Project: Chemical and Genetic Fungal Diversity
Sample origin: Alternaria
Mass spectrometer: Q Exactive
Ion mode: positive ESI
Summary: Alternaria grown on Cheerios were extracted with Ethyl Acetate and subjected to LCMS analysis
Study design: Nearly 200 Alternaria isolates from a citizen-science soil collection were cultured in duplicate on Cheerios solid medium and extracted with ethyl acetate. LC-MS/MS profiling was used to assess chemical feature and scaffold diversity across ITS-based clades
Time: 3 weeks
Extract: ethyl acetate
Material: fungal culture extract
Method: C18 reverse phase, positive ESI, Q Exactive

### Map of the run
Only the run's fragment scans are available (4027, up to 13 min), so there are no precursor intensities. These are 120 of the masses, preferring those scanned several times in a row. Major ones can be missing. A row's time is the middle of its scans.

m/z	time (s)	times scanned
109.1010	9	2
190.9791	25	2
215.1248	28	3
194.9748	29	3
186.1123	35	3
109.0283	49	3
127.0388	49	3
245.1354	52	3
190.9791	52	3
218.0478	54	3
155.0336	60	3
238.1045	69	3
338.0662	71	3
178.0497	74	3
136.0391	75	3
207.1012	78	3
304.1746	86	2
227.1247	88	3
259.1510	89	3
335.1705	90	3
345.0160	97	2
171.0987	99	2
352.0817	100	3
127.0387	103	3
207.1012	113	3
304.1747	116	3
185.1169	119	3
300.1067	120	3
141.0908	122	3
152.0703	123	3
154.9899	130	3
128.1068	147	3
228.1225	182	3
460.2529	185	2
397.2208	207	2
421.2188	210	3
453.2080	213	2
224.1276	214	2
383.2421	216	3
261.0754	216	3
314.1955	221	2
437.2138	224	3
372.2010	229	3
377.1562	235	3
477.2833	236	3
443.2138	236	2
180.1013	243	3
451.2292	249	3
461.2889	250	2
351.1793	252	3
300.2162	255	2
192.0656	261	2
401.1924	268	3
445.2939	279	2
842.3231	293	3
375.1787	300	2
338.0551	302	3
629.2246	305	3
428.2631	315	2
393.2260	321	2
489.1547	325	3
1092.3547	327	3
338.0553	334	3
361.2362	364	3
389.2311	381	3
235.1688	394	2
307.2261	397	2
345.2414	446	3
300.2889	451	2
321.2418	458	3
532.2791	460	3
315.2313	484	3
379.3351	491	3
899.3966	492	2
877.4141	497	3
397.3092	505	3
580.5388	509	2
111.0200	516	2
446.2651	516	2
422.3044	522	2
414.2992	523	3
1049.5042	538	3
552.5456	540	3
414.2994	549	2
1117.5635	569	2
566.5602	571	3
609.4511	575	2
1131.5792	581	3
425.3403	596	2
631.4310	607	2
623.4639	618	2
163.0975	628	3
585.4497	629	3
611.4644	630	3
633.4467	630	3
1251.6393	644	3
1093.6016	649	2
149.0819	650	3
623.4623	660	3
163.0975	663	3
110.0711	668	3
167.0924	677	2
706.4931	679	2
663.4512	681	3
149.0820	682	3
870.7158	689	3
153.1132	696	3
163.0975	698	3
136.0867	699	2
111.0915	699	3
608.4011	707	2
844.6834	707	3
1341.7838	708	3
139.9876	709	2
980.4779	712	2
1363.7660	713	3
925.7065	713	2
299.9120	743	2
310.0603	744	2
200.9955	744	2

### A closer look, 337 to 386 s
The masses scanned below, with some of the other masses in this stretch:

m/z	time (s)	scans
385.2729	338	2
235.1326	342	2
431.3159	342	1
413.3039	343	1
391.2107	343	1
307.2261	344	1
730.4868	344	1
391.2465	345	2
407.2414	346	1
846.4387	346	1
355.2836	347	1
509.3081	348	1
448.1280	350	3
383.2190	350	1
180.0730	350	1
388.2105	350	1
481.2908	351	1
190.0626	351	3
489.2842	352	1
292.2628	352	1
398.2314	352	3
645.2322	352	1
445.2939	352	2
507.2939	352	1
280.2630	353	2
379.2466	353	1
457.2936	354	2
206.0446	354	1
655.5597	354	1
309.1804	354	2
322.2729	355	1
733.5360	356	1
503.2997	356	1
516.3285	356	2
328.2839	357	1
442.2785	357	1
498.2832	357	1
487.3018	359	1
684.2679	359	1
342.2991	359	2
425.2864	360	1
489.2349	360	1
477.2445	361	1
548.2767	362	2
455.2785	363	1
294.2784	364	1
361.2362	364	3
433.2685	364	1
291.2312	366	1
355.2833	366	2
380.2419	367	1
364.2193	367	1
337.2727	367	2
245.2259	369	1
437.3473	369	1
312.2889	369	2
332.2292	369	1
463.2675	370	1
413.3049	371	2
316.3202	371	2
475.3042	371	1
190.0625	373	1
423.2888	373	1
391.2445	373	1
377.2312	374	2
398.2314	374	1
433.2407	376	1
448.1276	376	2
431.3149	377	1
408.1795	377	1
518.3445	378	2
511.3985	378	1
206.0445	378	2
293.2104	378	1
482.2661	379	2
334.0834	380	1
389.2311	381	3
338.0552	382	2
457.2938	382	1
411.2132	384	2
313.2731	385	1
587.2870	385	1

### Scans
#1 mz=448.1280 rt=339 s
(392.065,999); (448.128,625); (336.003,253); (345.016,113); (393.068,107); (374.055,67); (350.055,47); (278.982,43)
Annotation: Reads as metal adduct ion.

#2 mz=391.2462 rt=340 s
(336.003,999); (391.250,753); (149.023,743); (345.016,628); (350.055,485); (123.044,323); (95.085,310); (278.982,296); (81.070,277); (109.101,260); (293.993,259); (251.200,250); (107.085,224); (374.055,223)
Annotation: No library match. No confident formula. Low-mass fragments fit 123.044 C7H7O2+, 109.101 C8H13+, 107.085 C8H11+, 95.085 C7H11+, 81.070 C6H9+.

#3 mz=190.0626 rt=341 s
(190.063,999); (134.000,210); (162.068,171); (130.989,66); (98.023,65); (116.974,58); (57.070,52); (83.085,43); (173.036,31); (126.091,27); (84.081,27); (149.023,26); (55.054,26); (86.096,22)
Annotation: Ion C8H13ClNO2+, likely [M+H]+ of C8H12ClNO2; structure open.
Peak formulas, by exact mass:
- m/z 190.063 precursor
- m/z 173.036 C8H10ClO2+ (loss of NH3)
- m/z 162.068 C7H13ClNO+ (loss of CO)
- m/z 134.000 C4H5ClNO2+ (loss of C4H8)
- m/z 130.989 C5H4ClO2+ (loss of C3H9N)
- m/z 126.091 C7H12NO+ (loss of CHClO)
- m/z 116.974 C4H2ClO2+ (loss of C4H11N)
- m/z 98.023 C4H4NO2+ (loss of C4H9Cl)
- m/z 86.096 C5H12N+
- m/z 84.081 C5H10N+
- m/z 83.085 C6H11+
- m/z 57.070 C4H9+
- m/z 55.054 C4H7+

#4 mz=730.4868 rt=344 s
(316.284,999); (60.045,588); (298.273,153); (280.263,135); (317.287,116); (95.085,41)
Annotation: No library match. Ranked ion formulas (unconfirmed): C42H68NO9+ 0.74. The first would be C42H67NO9 as [M+H]+. If C42H68NO9+: fragments: 316.284 C18H38NO3+, 298.273 C18H36NO2+, 280.263 C18H34NO+, 95.085 C7H11+, 60.045 C2H6NO+.

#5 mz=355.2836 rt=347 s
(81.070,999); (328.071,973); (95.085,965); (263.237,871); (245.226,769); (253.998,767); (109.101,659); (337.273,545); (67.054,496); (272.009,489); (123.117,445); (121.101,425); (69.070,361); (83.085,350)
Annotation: Ion C21H39O4+, likely [M+H]+ of C21H38O4; structure open.
Peak formulas, by exact mass:
- m/z 337.273 C21H37O3+ (loss of H2O)
- m/z 263.237 C18H31O+ (loss of C3H8O3)
- m/z 245.226 C18H29+
- m/z 123.117 C9H15+
- m/z 109.101 C8H13+
- m/z 95.085 C7H11+
- m/z 83.085 C6H11+
- m/z 81.070 C6H9+
- m/z 69.070 C5H9+
- m/z 67.054 C5H7+

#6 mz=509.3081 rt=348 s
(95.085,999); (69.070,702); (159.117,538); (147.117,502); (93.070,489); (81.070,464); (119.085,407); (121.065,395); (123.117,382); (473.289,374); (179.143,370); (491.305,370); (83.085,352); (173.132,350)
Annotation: Composition C28H45O8+; not identified further.
Peak formulas, by exact mass:
- m/z 473.289 C28H41O6+ (loss of 2 H2O)
- m/z 179.143 C12H19O+
- m/z 173.132 C13H17+
- m/z 159.117 C12H15+
- m/z 147.117 C11H15+
- m/z 123.117 C9H15+
- m/z 121.065 C8H9O+
- m/z 119.085 C9H11+
- m/z 95.085 C7H11+
- m/z 93.070 C7H9+
- m/z 83.085 C6H11+
- m/z 81.070 C6H9+
- m/z 69.070 C5H9+

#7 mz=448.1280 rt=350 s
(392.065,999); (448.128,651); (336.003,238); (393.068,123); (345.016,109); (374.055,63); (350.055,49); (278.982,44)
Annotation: Reads as metal adduct ion.

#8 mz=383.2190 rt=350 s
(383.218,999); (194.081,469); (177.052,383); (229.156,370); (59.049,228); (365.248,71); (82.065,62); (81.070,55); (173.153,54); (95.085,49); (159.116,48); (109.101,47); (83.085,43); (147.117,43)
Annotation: Best ion formula, uncertain: C22H32NaO4+.
Peak formulas, by exact mass:
- m/z 383.218 precursor
- m/z 229.156 C14H22NaO+
- m/z 177.052 C8H10NaO3+
- m/z 173.153 C10H21O2+
- m/z 159.116 C12H15+
- m/z 147.117 C11H15+
- m/z 109.101 C8H13+
- m/z 95.085 C7H11+
- m/z 83.085 C6H11+
- m/z 81.070 C6H9+
- m/z 59.049 C3H7O+

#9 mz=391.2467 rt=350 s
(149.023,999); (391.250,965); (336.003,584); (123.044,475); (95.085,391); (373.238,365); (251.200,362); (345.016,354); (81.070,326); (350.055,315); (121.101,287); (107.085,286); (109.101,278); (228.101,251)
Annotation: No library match. No confident formula. Low-mass fragments fit 123.044 C7H7O2+, 109.101 C8H13+, 107.085 C8H11+, 95.085 C7H11+, 81.070 C6H9+.

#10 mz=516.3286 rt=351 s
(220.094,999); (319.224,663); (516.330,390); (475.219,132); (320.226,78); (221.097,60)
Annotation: Ion C28H47NNaO6+, likely [M+Na]+ of C28H47NO6; structure open.
Peak formulas, by exact mass:
- m/z 516.330 precursor
- m/z 319.224 C18H32NaO3+
- m/z 220.094 C10H15NNaO3+

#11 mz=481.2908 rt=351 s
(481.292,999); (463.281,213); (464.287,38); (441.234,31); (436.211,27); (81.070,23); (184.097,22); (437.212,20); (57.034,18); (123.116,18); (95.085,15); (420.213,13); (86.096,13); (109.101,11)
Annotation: Composition C28H42NaO5+; not identified further. This ion alone may not settle the call.
Peak formulas, by exact mass:
- m/z 481.292 precursor
- m/z 463.281 C28H40NaO4+ (loss of H2O)
- m/z 123.116 C9H15+
- m/z 109.101 C8H13+
- m/z 95.085 C7H11+
- m/z 81.070 C6H9+
- m/z 57.034 C3H5O+

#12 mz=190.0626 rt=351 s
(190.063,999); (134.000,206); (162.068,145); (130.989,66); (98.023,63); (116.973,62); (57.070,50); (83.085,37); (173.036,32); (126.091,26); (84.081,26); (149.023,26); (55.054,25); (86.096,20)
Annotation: Ion C8H13ClNO2+, likely [M+H]+ of C8H12ClNO2; structure open.
Peak formulas, by exact mass:
- m/z 190.063 precursor
- m/z 173.036 C8H10ClO2+ (loss of NH3)
- m/z 162.068 C7H13ClNO+ (loss of CO)
- m/z 134.000 C4H5ClNO2+ (loss of C4H8)
- m/z 130.989 C5H4ClO2+ (loss of C3H9N)
- m/z 126.091 C7H12NO+ (loss of CHClO)
- m/z 116.973 C4H2ClO2+ (loss of C4H11N)
- m/z 98.023 C4H4NO2+ (loss of C4H9Cl)
- m/z 86.096 C5H12N+
- m/z 84.081 C5H10N+
- m/z 83.085 C6H11+
- m/z 57.070 C4H9+
- m/z 55.054 C4H7+

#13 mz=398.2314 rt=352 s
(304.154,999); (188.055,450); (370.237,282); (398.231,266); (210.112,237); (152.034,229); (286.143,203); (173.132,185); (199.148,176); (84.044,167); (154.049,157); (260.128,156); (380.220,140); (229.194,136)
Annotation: Best ion formula, uncertain: C24H32NO4+.
Ranked candidates for C24H31NO4 [M+H]+:
- Altercrasin E, CC=CC1C=C2C=CC3CC(C)CCC3C2(C)C(=O)C12C(=O)NC(C(C)O)C2=O: 0.14
- CC=CC=CC1C=CC2CC(C)C=CC2C1(C)C(O)=C1C(=O)NC(C(C)O)C1=O (in silico): 0.07
- not listed: 0.79
Peak formulas, by exact mass:
- m/z 398.231 precursor
- m/z 380.220 C24H30NO3+ (loss of H2O)
- m/z 370.237 C23H32NO3+ (loss of CO)
- m/z 304.154 C17H22NO4+ (loss of C7H10)
- m/z 286.143 C17H20NO3+
- m/z 260.128 C15H18NO3+
- m/z 229.194 C17H25+
- m/z 210.112 C11H16NO3+
- m/z 199.148 C15H19+
- m/z 173.132 C13H17+
- m/z 154.049 C7H8NO3+
- m/z 152.034 C7H6NO3+
- m/z 84.044 C4H6NO+

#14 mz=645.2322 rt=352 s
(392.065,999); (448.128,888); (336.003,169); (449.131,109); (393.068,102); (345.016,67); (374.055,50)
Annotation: Best ion formula, uncertain: C33H39O13+. The selected precursor is its M+2 isotope peak.

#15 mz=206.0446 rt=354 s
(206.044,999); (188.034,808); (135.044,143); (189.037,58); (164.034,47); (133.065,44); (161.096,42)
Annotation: Best ion formula, uncertain: C10H8NO4+. A better scan would help confirm this.
Peak formulas, by exact mass:
- m/z 206.044 precursor
- m/z 188.034 C10H6NO3+ (loss of H2O)
- m/z 164.034 C8H6NO3+ (loss of C2H2O)
- m/z 135.044 C8H7O2+ (loss of C2HNO2)

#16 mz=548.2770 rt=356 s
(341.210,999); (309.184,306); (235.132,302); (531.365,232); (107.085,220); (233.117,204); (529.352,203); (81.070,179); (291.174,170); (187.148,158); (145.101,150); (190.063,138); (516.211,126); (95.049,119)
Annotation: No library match. Ranked ion formulas (unconfirmed): C28H42N3O6S+ 0.15. Low-mass fragments fit 145.101 C11H13+, 107.085 C8H11+, 95.049 C6H7O+, 81.070 C6H9+.

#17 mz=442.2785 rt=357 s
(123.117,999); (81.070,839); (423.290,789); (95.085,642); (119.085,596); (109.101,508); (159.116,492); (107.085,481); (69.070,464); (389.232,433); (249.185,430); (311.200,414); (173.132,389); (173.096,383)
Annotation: Best ion formula, uncertain: C23H40NO7+. This ion alone may not settle the call.
Peak formulas, by exact mass:
- m/z 389.232 C23H33O5+ (loss of 2 H2O + NH3)
- m/z 311.200 C21H27O2+
- m/z 249.185 C16H25O2+
- m/z 173.132 C13H17+
- m/z 173.096 C12H13O+
- m/z 159.116 C12H15+
- m/z 123.117 C9H15+
- m/z 119.085 C9H11+
- m/z 109.101 C8H13+
- m/z 107.085 C8H11+
- m/z 95.085 C7H11+
- m/z 81.070 C6H9+
- m/z 69.070 C5H9+

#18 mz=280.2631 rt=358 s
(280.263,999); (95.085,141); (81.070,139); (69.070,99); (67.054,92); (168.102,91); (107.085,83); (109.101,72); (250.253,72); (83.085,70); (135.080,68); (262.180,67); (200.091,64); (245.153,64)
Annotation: Tentatively the lipid SPB 18:2;O2 (C18H35NO2, [M+H-H2O]+).
Peak formulas, by exact mass:
- m/z 280.263 precursor
- m/z 250.253 C17H32N+ (loss of CH2O)
- m/z 135.080 C9H11O+
- m/z 109.101 C8H13+
- m/z 107.085 C8H11+
- m/z 95.085 C7H11+
- m/z 83.085 C6H11+
- m/z 81.070 C6H9+
- m/z 69.070 C5H9+
- m/z 67.054 C5H7+

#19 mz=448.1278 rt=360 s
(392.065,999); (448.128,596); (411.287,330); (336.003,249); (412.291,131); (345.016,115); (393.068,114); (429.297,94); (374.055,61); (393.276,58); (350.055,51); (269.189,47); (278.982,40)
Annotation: Reads as metal adduct ion.

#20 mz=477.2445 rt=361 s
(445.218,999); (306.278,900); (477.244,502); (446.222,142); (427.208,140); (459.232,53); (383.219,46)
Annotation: Ion C24H38NaO8+, likely [M+Na]+ of C24H38O8; structure open.
Peak formulas, by exact mass:
- m/z 477.244 precursor
- m/z 445.218 C23H34NaO7+ (loss of CH4O)
- m/z 383.219 C22H32NaO4+ (loss of C2H6O4)

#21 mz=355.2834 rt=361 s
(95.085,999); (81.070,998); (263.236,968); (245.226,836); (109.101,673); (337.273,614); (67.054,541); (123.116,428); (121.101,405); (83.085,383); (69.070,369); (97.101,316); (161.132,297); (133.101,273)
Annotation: Ion C21H39O4+, likely [M+H]+ of C21H38O4; structure open.
Peak formulas, by exact mass:
- m/z 337.273 C21H37O3+ (loss of H2O)
- m/z 263.236 C18H31O+ (loss of C3H8O3)
- m/z 245.226 C18H29+
- m/z 161.132 C12H17+
- m/z 133.101 C10H13+
- m/z 123.116 C9H15+
- m/z 109.101 C8H13+
- m/z 97.101 C7H13+
- m/z 95.085 C7H11+
- m/z 83.085 C6H11+
- m/z 81.070 C6H9+
- m/z 69.070 C5H9+
- m/z 67.054 C5H7+

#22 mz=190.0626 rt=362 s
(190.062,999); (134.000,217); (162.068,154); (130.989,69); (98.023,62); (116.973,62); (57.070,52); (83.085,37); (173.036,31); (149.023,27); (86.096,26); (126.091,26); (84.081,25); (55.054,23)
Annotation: Ion C8H13ClNO2+, likely [M+H]+ of C8H12ClNO2; structure open.
Peak formulas, by exact mass:
- m/z 190.062 precursor
- m/z 173.036 C8H10ClO2+ (loss of NH3)
- m/z 162.068 C7H13ClNO+ (loss of CO)
- m/z 134.000 C4H5ClNO2+ (loss of C4H8)
- m/z 130.989 C5H4ClO2+ (loss of C3H9N)
- m/z 126.091 C7H12NO+ (loss of CHClO)
- m/z 116.973 C4H2ClO2+ (loss of C4H11N)
- m/z 98.023 C4H4NO2+ (loss of C4H9Cl)
- m/z 86.096 C5H12N+
- m/z 84.081 C5H10N+
- m/z 83.085 C6H11+
- m/z 57.070 C4H9+
- m/z 55.054 C4H7+

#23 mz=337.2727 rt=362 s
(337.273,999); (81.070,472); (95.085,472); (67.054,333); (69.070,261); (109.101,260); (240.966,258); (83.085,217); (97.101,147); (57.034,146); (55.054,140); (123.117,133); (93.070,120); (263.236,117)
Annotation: Elutes with scan 21, and the two masses fit one molecule, C21H38O4, as [M+H]+ there and [M+H-H2O]+ here. Likely the lipid MG 18:2 (C21H38O4, [M+H-H2O]+).
Peak formulas, by exact mass:
- m/z 337.273 precursor
- m/z 263.236 C18H31O+ (loss of C3H6O2)
- m/z 123.117 C9H15+
- m/z 109.101 C8H13+
- m/z 97.101 C7H13+
- m/z 95.085 C7H11+
- m/z 93.070 C7H9+
- m/z 83.085 C6H11+
- m/z 81.070 C6H9+
- m/z 69.070 C5H9+
- m/z 67.054 C5H7+
- m/z 57.034 C3H5O+
- m/z 55.054 C4H7+

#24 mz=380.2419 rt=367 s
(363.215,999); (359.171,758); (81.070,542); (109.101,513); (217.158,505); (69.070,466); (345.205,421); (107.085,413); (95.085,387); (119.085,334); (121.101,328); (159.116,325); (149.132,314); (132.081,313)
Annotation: Composition C21H34NO5+; not identified further.
Peak formulas, by exact mass:
- m/z 363.215 C21H31O5+ (loss of NH3)
- m/z 345.205 C21H29O4+ (loss of H2O + NH3)
- m/z 217.158 C15H21O+
- m/z 159.116 C12H15+
- m/z 149.132 C11H17+
- m/z 119.085 C9H11+
- m/z 109.101 C8H13+
- m/z 107.085 C8H11+
- m/z 95.085 C7H11+
- m/z 81.070 C6H9+
- m/z 69.070 C5H9+

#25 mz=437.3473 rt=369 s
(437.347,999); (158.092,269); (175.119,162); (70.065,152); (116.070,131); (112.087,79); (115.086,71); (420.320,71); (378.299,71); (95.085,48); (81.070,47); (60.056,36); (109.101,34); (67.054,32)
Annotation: Ion C24H45N4O3+, likely [M+H]+ of C24H44N4O3; structure open. Class: Carboxylic acids and derivatives.
Peak formulas, by exact mass:
- m/z 437.347 precursor
- m/z 420.320 C24H42N3O3+ (loss of NH3)
- m/z 378.299 C23H40NO3+ (loss of CH5N3)
- m/z 175.119 C6H15N4O2+
- m/z 158.092 C6H12N3O2+
- m/z 116.070 C5H10NO2+
- m/z 115.086 C5H11N2O+
- m/z 112.087 C5H10N3+
- m/z 109.101 C8H13+
- m/z 95.085 C7H11+
- m/z 81.070 C6H9+
- m/z 70.065 C4H8N+
- m/z 67.054 C5H7+

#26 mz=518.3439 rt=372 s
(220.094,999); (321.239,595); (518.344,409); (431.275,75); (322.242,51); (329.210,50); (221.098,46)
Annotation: Best ion formula, uncertain: C28H49NNaO6+.
Peak formulas, by exact mass:
- m/z 518.344 precursor
- m/z 431.275 C24H40NaO5+ (loss of C4H9NO)
- m/z 321.239 C18H34NaO3+
- m/z 220.094 C10H15NNaO3+

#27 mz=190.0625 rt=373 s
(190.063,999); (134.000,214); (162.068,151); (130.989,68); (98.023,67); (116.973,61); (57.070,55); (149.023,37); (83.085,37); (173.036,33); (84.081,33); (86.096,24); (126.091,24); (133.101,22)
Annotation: Ion C8H13ClNO2+, likely [M+H]+ of C8H12ClNO2; structure open.
Peak formulas, by exact mass:
- m/z 190.063 precursor
- m/z 173.036 C8H10ClO2+ (loss of NH3)
- m/z 162.068 C7H13ClNO+ (loss of CO)
- m/z 134.000 C4H5ClNO2+ (loss of C4H8)
- m/z 130.989 C5H4ClO2+ (loss of C3H9N)
- m/z 126.091 C7H12NO+ (loss of CHClO)
- m/z 116.973 C4H2ClO2+ (loss of C4H11N)
- m/z 98.023 C4H4NO2+ (loss of C4H9Cl)
- m/z 86.096 C5H12N+
- m/z 84.081 C5H10N+
- m/z 83.085 C6H11+
- m/z 57.070 C4H9+

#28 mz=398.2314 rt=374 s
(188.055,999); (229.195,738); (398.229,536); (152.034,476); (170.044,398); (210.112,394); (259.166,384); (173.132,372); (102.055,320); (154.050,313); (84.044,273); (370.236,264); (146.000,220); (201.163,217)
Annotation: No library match. No confident formula. Mass differences fit CO to 370.236. Low-mass fragments fit 173.132 C13H17+, 170.044 C7H8NO4+, 154.050 C7H8NO3+, 102.055 C4H8NO2+, 84.044 C4H6NO+. Commonly read as 84.044 (glutamate or glutamine fragment), though other structures fit.

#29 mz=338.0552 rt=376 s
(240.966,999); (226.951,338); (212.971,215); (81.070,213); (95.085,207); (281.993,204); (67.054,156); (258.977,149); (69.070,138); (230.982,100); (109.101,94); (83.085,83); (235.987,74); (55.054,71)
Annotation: Reads as inorganic or metal-containing ion. A better scan would help confirm this.

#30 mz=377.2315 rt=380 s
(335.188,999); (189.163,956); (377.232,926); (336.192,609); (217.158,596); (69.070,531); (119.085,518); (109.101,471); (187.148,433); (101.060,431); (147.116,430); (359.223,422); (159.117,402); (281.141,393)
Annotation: Ion C22H33O5+, likely [M+H]+ of C22H32O5; structure open.
Peak formulas, by exact mass:
- m/z 377.232 precursor
- m/z 336.192 C19H28O5+•
- m/z 217.158 C15H21O+
- m/z 189.163 C14H21+
- m/z 187.148 C14H19+
- m/z 159.117 C12H15+
- m/z 147.116 C11H15+
- m/z 119.085 C9H11+
- m/z 109.101 C8H13+
- m/z 101.060 C5H9O2+
- m/z 69.070 C5H9+

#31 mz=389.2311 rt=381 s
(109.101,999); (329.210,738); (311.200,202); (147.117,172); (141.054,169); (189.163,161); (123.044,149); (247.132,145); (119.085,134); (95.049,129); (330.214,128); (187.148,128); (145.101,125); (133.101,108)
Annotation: Ion C23H33O5+, likely [M+H]+ of C23H32O5; structure open. Class: Prenol lipids.
Ranked candidates for C23H32O5 [M+H]+:
- Tricycloalternarene b, CC(=O)OCC(C)=CCCC(C)C1=CCC2(C)OC3=C(CC12)C(=O)C(O)CC3: 0.11
- CC(=O)OC(C)(C)C=CCC(C)C1=CCC2(C)OC3=C(CC12)C(=O)C(O)CC3 (in silico): 0.04
- CC(=O)OCC(C)=CCCC(C)C1=CCC2(C)OC3=C(CC12)C(=O)CCC3O (in silico): 0.04
- not listed: 0.81
Peak formulas, by exact mass:
- m/z 329.210 C21H29O3+ (loss of C2H4O2)
- m/z 311.200 C21H27O2+ (loss of C2H6O3)
- m/z 247.132 C15H19O3+
- m/z 189.163 C14H21+
- m/z 187.148 C14H19+
- m/z 147.117 C11H15+
- m/z 145.101 C11H13+
- m/z 141.054 C7H9O3+
- m/z 133.101 C10H13+
- m/z 123.044 C7H7O2+
- m/z 119.085 C9H11+
- m/z 109.101 C8H13+
- m/z 95.049 C6H7O+

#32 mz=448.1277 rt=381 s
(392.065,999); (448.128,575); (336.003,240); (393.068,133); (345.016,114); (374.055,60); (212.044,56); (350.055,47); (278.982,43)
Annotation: Reads as metal adduct ion.

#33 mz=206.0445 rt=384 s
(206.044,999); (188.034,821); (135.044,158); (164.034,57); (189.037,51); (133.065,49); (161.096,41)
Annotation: Best ion formula, uncertain: C10H8NO4+. A better scan would help confirm this.
Peak formulas, by exact mass:
- m/z 206.044 precursor
- m/z 188.034 C10H6NO3+ (loss of H2O)
- m/z 164.034 C8H6NO3+ (loss of C2H2O)
- m/z 135.044 C8H7O2+ (loss of C2HNO2)

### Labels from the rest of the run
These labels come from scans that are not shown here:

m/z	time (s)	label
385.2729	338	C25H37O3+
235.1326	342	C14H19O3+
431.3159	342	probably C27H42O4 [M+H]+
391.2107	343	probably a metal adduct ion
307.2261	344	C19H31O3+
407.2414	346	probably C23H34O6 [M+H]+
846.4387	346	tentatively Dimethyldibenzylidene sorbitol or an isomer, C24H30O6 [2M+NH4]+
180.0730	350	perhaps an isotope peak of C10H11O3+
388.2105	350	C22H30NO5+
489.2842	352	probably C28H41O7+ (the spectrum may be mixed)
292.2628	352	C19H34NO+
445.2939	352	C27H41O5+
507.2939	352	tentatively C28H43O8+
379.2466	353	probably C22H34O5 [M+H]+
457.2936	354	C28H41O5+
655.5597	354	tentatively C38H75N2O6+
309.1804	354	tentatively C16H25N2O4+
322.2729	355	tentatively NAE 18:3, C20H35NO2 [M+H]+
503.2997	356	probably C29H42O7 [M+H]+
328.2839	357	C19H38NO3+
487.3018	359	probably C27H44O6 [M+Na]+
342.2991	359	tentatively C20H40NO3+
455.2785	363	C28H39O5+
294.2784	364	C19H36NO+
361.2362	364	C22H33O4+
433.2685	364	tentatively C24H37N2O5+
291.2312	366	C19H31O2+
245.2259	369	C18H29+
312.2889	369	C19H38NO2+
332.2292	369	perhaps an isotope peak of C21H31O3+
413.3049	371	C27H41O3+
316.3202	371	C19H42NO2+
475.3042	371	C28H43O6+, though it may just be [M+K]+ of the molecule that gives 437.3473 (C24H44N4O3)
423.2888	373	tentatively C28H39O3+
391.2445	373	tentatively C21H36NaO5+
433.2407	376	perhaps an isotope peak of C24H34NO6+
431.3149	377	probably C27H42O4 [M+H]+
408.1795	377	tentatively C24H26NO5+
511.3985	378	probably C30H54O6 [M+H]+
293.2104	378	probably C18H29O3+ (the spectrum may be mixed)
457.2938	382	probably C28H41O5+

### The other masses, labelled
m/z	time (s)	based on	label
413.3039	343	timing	probably [M+H-H2O]+ of the molecule that gives 431.3159 (C27H42O4)
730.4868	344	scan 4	unassigned
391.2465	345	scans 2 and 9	unassigned
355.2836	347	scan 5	probably C21H38O4 [M+H]+
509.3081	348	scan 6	C28H45O8+
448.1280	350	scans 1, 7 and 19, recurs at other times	probably a metal adduct ion (perhaps background, or a peak's tail)
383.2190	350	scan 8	tentatively C22H32NaO4+
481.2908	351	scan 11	probably C28H42NaO5+
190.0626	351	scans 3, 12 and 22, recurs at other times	probably C8H12ClNO2 [M+H]+ (perhaps background, or a peak's tail)
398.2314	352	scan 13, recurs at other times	tentatively C24H32NO4+ (perhaps background, or a peak's tail)
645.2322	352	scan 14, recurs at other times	perhaps an isotope peak of C33H39O13+ (perhaps background, or a peak's tail)
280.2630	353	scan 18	tentatively SPB 18:2;O2, C18H35NO2 [M+H-H2O]+
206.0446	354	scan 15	tentatively C10H8NO4+
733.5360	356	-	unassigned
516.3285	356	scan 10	probably C28H47NO6 [M+Na]+
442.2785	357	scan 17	tentatively C23H40NO7+
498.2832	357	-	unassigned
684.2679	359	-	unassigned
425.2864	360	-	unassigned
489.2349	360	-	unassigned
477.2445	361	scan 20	probably C24H38O8 [M+Na]+
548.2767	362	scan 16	unassigned
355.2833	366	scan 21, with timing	probably [M+H]+ of the molecule that gives 337.2727 (likely MG 18:2)
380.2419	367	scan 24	C21H34NO5+
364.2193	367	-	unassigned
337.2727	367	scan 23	likely MG 18:2, C21H38O4 [M+H-H2O]+
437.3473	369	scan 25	probably C24H44N4O3 [M+H]+
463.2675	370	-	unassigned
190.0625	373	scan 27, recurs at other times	probably C8H12ClNO2 [M+H]+ (perhaps background, or a peak's tail)
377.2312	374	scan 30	probably C22H32O5 [M+H]+
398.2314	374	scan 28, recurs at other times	unassigned (perhaps background, or a peak's tail)
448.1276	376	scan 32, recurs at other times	probably a metal adduct ion (perhaps background, or a peak's tail)
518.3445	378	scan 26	tentatively C28H49NNaO6+
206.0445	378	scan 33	tentatively C10H8NO4+
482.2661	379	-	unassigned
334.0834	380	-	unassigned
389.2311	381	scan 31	probably C23H32O5 [M+H]+
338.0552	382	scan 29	probably an inorganic or metal-containing ion
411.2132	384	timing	probably [M+Na]+ of the molecule that gives 389.2311 (C23H32O5)
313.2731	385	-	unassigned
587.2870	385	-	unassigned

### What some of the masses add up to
- At 342 s, 2 masses probably come from one molecule, C27H42O4: 431.3159 [M+H]+ and 413.3039 [M+H-H2O]+.
- At 367 s, 2 masses probably come from one molecule, likely MG 18:2 (C21H38O4): 337.2727 [M+H-H2O]+ and 355.2833 [M+H]+.
- At 381 s, 2 masses probably come from one molecule, C23H32O5: 389.2311 [M+H]+ and 411.2132 [M+Na]+.